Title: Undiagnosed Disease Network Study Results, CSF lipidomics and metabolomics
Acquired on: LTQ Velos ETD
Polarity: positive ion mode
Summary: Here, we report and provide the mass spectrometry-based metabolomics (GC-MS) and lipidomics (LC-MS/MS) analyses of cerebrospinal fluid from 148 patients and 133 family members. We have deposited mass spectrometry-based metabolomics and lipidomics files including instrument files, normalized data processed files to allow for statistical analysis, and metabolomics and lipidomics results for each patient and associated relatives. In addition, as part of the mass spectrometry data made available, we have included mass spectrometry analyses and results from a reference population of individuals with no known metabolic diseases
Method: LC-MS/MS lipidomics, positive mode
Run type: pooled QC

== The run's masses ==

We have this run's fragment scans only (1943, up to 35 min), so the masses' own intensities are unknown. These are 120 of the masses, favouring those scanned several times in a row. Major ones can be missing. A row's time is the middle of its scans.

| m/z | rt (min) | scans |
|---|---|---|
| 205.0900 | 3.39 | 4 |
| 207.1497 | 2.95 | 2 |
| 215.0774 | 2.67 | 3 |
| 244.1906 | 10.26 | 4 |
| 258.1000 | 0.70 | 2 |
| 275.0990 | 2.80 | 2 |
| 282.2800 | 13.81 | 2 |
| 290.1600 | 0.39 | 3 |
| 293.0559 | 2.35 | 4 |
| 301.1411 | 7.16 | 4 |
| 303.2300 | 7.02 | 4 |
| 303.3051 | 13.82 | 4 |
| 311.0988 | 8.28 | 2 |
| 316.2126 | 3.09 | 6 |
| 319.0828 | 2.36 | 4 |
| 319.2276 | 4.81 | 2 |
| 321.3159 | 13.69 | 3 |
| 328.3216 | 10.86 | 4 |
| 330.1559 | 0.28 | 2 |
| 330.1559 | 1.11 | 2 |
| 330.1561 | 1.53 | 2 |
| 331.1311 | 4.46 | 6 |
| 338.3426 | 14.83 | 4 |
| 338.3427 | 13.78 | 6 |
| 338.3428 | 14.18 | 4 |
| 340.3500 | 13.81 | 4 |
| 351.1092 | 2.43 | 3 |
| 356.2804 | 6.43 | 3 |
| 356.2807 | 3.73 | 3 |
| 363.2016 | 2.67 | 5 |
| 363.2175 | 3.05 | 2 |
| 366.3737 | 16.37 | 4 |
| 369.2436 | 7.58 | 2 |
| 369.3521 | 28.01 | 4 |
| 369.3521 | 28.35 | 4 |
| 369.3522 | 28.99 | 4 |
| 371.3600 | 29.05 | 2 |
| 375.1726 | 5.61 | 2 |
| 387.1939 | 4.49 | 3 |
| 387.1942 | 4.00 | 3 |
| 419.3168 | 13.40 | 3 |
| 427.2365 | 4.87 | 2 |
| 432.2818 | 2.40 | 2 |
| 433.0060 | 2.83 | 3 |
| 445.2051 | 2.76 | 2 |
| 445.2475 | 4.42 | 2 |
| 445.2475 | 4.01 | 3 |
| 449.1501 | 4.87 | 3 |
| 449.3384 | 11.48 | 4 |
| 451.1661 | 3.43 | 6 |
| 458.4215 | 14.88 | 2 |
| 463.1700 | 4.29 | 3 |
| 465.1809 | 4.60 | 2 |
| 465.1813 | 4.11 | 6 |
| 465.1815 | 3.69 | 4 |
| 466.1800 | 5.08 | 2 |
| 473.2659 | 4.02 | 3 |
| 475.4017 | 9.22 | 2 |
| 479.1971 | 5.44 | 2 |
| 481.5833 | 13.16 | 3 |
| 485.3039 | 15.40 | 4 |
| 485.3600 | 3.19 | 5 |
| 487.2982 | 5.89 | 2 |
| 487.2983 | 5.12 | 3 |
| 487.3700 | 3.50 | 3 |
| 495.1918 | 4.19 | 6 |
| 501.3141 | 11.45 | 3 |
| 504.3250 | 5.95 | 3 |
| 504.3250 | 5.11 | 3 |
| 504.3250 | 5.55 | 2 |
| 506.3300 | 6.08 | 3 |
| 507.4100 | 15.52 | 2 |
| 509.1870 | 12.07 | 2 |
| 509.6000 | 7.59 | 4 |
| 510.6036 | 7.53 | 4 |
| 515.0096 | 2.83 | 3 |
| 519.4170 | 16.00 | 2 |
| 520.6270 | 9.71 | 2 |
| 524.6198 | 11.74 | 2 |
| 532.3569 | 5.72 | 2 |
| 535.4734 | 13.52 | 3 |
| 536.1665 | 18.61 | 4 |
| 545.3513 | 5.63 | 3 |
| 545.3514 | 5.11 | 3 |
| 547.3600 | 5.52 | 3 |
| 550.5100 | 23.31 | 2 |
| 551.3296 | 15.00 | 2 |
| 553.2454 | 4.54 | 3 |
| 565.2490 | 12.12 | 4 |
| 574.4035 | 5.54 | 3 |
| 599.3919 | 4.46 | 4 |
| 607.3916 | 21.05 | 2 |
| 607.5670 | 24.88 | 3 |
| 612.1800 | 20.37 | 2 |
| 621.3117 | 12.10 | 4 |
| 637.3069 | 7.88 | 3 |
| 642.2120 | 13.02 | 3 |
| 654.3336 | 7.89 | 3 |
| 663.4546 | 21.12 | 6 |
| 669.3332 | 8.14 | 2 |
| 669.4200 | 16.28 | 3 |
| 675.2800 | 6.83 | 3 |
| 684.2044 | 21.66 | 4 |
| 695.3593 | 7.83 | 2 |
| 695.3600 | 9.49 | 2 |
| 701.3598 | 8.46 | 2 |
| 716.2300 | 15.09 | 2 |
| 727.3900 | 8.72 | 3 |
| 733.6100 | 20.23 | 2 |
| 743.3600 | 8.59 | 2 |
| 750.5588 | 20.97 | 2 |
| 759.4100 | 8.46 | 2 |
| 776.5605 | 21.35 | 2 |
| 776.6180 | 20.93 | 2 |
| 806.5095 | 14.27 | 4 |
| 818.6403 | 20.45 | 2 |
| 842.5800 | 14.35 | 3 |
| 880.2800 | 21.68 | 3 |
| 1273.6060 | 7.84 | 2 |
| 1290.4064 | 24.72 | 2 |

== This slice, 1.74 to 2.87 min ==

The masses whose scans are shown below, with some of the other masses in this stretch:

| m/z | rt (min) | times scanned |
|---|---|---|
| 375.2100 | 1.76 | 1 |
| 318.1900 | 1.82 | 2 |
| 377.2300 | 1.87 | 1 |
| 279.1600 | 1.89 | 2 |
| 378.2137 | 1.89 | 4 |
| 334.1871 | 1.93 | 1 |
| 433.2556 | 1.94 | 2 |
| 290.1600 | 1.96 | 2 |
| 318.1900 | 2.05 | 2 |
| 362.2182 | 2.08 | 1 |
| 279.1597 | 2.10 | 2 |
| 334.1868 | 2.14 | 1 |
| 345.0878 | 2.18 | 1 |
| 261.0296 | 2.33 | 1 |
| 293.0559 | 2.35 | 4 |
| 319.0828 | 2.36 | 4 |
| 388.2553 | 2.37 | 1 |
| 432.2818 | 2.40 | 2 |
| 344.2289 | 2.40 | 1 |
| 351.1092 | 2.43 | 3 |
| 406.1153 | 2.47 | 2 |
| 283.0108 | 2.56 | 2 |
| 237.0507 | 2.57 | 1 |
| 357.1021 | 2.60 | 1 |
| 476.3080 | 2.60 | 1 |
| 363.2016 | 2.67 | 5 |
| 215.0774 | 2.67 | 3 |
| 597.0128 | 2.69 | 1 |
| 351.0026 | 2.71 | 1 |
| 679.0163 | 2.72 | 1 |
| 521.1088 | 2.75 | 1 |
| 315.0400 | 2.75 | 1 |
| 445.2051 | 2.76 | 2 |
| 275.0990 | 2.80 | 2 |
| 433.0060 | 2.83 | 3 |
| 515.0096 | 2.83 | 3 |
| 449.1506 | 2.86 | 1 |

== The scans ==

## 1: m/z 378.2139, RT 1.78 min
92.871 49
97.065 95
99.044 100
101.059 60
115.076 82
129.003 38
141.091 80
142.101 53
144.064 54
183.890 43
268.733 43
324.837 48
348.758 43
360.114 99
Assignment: Ion formula probably C18H28N5O4+. A better scan would help confirm this.
Assigned peaks:
- 97.065 C6H9O+
- 99.044 C5H7O2+
- 115.076 C6H11O2+
- 141.091 C8H13O2+

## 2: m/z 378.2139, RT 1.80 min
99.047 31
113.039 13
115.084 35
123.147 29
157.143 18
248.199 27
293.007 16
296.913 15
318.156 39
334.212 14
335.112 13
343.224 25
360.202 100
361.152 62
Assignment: Ion formula probably C18H28N5O4+. A better scan would help confirm this.

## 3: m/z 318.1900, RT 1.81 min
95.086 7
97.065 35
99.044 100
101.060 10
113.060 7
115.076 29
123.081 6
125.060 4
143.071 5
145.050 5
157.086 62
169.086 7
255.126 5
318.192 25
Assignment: Low-mass fragments fit 157.086 C8H13O3+, 145.050 C6H9O4+, 123.081 C8H11O+, 115.076 C6H11O2+, 113.060 C6H9O2+, 101.060 C5H9O2+, 99.044 C5H7O2+, 97.065 C6H9O+, 95.086 C7H11+.

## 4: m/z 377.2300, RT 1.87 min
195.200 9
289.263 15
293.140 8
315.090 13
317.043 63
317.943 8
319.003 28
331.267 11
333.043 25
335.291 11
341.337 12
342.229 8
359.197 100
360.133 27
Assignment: Ion formula probably C20H34NaO5+. A better scan would help confirm this. Much of the strong signal is not assigned to this ion.

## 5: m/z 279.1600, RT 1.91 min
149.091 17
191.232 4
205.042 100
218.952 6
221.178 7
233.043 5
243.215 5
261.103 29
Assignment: Composition C16H23O4+; not identified further. A better scan would help confirm this. Much of the strong signal is not assigned to this ion.

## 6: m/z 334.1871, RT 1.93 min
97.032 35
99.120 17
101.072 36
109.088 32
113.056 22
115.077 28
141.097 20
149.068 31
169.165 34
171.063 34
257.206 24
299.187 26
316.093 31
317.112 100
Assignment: Ion formula probably C15H28NO7+. A better scan would help confirm this. Much of the strong signal is not assigned to this ion.

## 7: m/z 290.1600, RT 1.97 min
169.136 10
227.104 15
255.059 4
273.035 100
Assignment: Composition C13H24NO6+; not identified further. A better scan would help confirm this. Much of the strong signal is not assigned to this ion.

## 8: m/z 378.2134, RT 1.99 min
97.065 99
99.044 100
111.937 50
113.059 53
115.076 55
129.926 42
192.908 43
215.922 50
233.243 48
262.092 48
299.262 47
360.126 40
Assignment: Ion formula probably C17H32NO8+. A better scan would help confirm this.
Assigned peaks:
- 97.065 C6H9O+
- 99.044 C5H7O2+
- 113.059 C6H9O2+
- 115.076 C6H11O2+
- 262.092 C10H16NO7+

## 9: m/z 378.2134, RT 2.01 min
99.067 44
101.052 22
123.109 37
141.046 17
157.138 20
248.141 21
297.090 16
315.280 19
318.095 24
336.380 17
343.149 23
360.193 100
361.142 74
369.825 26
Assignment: Ion formula probably C17H32NO8+. A better scan would help confirm this. Much of the strong signal is not assigned to this ion.

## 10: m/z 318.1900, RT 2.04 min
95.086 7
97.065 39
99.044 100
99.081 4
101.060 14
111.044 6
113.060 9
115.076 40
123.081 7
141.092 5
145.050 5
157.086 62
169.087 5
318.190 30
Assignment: Low-mass fragments fit 157.086 C8H13O3+, 145.050 C6H9O4+, 123.081 C8H11O+, 115.076 C6H11O2+, 113.060 C6H9O2+, 111.044 C6H7O2+, 101.060 C5H9O2+, 99.044 C5H7O2+, 97.065 C6H9O+, 95.086 C7H11+.

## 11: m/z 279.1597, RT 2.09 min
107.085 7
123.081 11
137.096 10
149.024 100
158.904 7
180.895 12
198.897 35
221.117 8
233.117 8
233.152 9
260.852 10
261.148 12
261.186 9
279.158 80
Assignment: Likely formula C16H22O4 ([M+H]+, ion C16H23O4+).
Candidates for C16H22O4 [M+H]+, with the chance of each:
- Dibutyl phthalate, CCCCOC(=O)c1ccccc1C(=O)OCCCC (0.09)
- Diisobutyl phthalate, CC(C)COC(=O)c1ccccc1C(=O)OCC(C)C (0.03)
- Octyl hydrogen phthalate, CCCCCCCCOC(=O)c1ccccc1C(=O)O (0.03)
- something else (0.85)
Assigned peaks:
- 107.085 C8H11+
- 123.081 C8H11O+
- 137.096 C9H13O+
- 149.024 C8H5O3+
- 221.117 C13H17O3+ (loss of C3H6O)
- 233.117 C14H17O3+ (loss of C2H6O)
- 261.148 C16H21O3+ (loss of H2O)
- 279.158 precursor

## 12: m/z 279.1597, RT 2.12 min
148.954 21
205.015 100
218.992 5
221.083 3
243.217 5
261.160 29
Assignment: Composition C16H23O4+; not identified further. A better scan would help confirm this. Much of the strong signal is not assigned to this ion.

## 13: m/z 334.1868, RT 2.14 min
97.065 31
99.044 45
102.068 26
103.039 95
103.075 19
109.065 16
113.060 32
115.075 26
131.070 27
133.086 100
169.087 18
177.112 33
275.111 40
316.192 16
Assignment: Likely formula C15H24O7 ([M+NH4]+, ion C15H28NO7+). A better scan would help confirm this.
Assigned peaks:
- 97.065 C6H9O+
- 99.044 C5H7O2+
- 103.039 C4H7O3+
- 103.075 C5H11O2+
- 109.065 C7H9O+
- 113.060 C6H9O2+
- 115.075 C6H11O2+
- 131.070 C6H11O3+
- 133.086 C6H13O3+
- 169.087 C9H13O3+
- 177.112 C8H17O4+

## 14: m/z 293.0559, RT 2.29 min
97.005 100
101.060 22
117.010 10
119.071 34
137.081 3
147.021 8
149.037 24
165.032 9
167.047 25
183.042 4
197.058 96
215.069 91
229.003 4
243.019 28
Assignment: Ranked ion formulas (unconfirmed): C7H19O8P2+ 0.23; C12H15NaO5P+ 0.08. Low-mass fragments fit 119.071 C5H11O3+, 101.060 C5H9O2+.

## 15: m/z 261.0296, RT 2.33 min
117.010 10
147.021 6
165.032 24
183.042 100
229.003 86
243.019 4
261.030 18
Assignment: Reads as metal adduct ion.

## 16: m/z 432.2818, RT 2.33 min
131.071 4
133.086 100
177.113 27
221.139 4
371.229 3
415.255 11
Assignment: [M+NH4]+ of C18H38O10: Nonaethylene glycol, OCCOCCOCCOCCOCCOCCOCCOCCOCCO.
Candidates for C18H38O10 [M+NH4]+, with the chance of each:
- Nonaethylene glycol, OCCOCCOCCOCCOCCOCCOCCOCCOCCO (0.92)
- something else (0.08)
Assigned peaks:
- 133.086 C6H13O3+
- 177.113 C8H17O4+
- 221.139 C10H21O5+
- 415.255 C18H39O10+ (loss of NH3)

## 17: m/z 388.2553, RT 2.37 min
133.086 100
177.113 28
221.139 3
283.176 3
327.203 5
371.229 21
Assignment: [M+NH4]+ of C16H34O9: Octaethylene glycol, OCCOCCOCCOCCOCCOCCOCCOCCO.
Candidates for C16H34O9 [M+NH4]+, with the chance of each:
- Octaethylene glycol, OCCOCCOCCOCCOCCOCCOCCOCCO (0.92)
- something else (0.08)
Assigned peaks:
- 133.086 C6H13O3+
- 177.113 C8H17O4+
- 327.203 C14H31O8+ (loss of C2H7NO)
- 371.229 C16H35O9+ (loss of NH3)

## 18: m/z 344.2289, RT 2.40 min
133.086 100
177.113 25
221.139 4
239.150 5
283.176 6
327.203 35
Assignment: [M+NH4]+ of C14H30O8: heptaethylene glycol, OCCOCCOCCOCCOCCOCCOCCO. Class: Organooxygen compounds.
Candidates for C14H30O8 [M+NH4]+, with the chance of each:
- heptaethylene glycol, OCCOCCOCCOCCOCCOCCOCCO (0.99)
- something else (0.01)
Assigned peaks:
- 133.086 C6H13O3+
- 177.113 C8H17O4+
- 239.150 C10H23O6+
- 283.176 C12H27O7+ (loss of C2H7NO)
- 327.203 C14H31O8+ (loss of NH3)

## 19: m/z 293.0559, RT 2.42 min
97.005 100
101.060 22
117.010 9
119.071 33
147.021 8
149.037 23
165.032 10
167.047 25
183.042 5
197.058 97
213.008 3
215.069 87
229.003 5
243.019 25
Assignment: Ranked ion formulas (unconfirmed): C7H19O8P2+ 0.13. Low-mass fragments fit 119.071 C5H11O3+, 101.060 C5H9O2+.

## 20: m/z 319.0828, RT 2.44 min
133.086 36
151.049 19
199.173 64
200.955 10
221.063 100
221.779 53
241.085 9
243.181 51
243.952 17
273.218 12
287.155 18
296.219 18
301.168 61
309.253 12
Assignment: Low-mass fragments fit 133.086 C6H13O3+. Commonly read as 133.086 (polyethylene glycol unit), though other structures fit.

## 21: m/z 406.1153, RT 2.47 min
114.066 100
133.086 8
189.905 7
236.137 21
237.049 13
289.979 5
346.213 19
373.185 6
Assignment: Low-mass fragments fit 133.086 C6H13O3+, 114.066 C4H8N3O+.

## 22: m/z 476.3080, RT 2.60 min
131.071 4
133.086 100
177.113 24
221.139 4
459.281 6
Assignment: Likely decaethylene glycol, OCCOCCOCCOCCOCCOCCOCCOCCOCCOCCO (C20H42O11, [M+NH4]+).
Candidates for C20H42O11 [M+NH4]+, with the chance of each:
- decaethylene glycol, OCCOCCOCCOCCOCCOCCOCCOCCOCCOCCO (0.87)
- something else (0.13)
Assigned peaks:
- 133.086 C6H13O3+
- 177.113 C8H17O4+
- 459.281 C20H43O11+ (loss of NH3)

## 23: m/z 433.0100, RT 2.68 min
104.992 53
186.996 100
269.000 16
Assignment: Likely salt cluster ion: C10H15O10Na6+.

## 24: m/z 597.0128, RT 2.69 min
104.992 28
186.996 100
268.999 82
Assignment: Likely salt cluster ion: C14H21O14Na8+.

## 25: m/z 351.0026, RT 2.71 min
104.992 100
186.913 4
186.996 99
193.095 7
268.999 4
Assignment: Likely salt cluster ion: C8H12O8Na5+.

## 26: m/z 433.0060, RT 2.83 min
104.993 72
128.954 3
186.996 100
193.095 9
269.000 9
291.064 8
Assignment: Likely salt cluster ion: C10H15O10Na6+.

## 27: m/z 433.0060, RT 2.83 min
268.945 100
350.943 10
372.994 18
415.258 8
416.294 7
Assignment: Likely salt cluster ion: C10H15O10Na6+. A better scan would help confirm this.

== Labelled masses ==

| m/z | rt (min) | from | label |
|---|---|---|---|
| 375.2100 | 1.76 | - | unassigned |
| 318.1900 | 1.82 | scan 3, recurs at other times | unassigned (perhaps background, or a peak's tail) |
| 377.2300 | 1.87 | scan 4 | tentatively C20H34NaO5+ (the spectrum may be mixed) |
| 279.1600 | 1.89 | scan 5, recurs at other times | probably C16H23O4+ (the spectrum may be mixed) (perhaps background, or a peak's tail) |
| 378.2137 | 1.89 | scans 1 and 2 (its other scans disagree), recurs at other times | tentatively C18H28N5O4+ (perhaps background, or a peak's tail) |
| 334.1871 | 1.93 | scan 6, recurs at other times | tentatively C15H28NO7+ (the spectrum may be mixed) (perhaps background, or a peak's tail) |
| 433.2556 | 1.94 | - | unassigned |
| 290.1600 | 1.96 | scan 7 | probably C13H24NO6+ (the spectrum may be mixed) |
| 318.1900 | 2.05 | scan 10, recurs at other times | unassigned (perhaps background, or a peak's tail) |
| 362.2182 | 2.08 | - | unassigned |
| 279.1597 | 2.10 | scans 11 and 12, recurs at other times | probably C16H22O4 [M+H]+ (perhaps background, or a peak's tail) |
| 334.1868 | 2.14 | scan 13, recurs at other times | probably C15H24O7 [M+NH4]+ (perhaps background, or a peak's tail) |
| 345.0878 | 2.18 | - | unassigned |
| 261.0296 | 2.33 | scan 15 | probably a metal adduct ion |
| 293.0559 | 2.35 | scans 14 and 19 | unassigned |
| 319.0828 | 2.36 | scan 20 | unassigned |
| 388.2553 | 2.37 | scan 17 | Octaethylene glycol, C16H34O9 [M+NH4]+, usually a lab contaminant |
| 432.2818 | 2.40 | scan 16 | Nonaethylene glycol, C18H38O10 [M+NH4]+, usually a lab contaminant |
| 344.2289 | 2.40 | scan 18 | heptaethylene glycol, C14H30O8 [M+NH4]+, usually a lab contaminant |
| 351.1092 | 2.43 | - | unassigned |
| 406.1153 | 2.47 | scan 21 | unassigned |
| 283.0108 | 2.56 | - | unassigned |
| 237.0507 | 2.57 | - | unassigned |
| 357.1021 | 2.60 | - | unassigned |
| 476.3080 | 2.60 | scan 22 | likely decaethylene glycol, C20H42O11 [M+NH4]+, usually a lab contaminant |
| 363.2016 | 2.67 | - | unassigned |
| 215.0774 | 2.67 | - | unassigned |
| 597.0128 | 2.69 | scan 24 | probably a salt cluster ion |
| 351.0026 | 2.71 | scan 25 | probably a salt cluster ion |
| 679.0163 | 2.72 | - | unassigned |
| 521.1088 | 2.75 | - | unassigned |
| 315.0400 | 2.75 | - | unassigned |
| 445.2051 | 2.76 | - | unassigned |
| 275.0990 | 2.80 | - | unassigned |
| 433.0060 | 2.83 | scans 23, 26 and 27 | probably a salt cluster ion |
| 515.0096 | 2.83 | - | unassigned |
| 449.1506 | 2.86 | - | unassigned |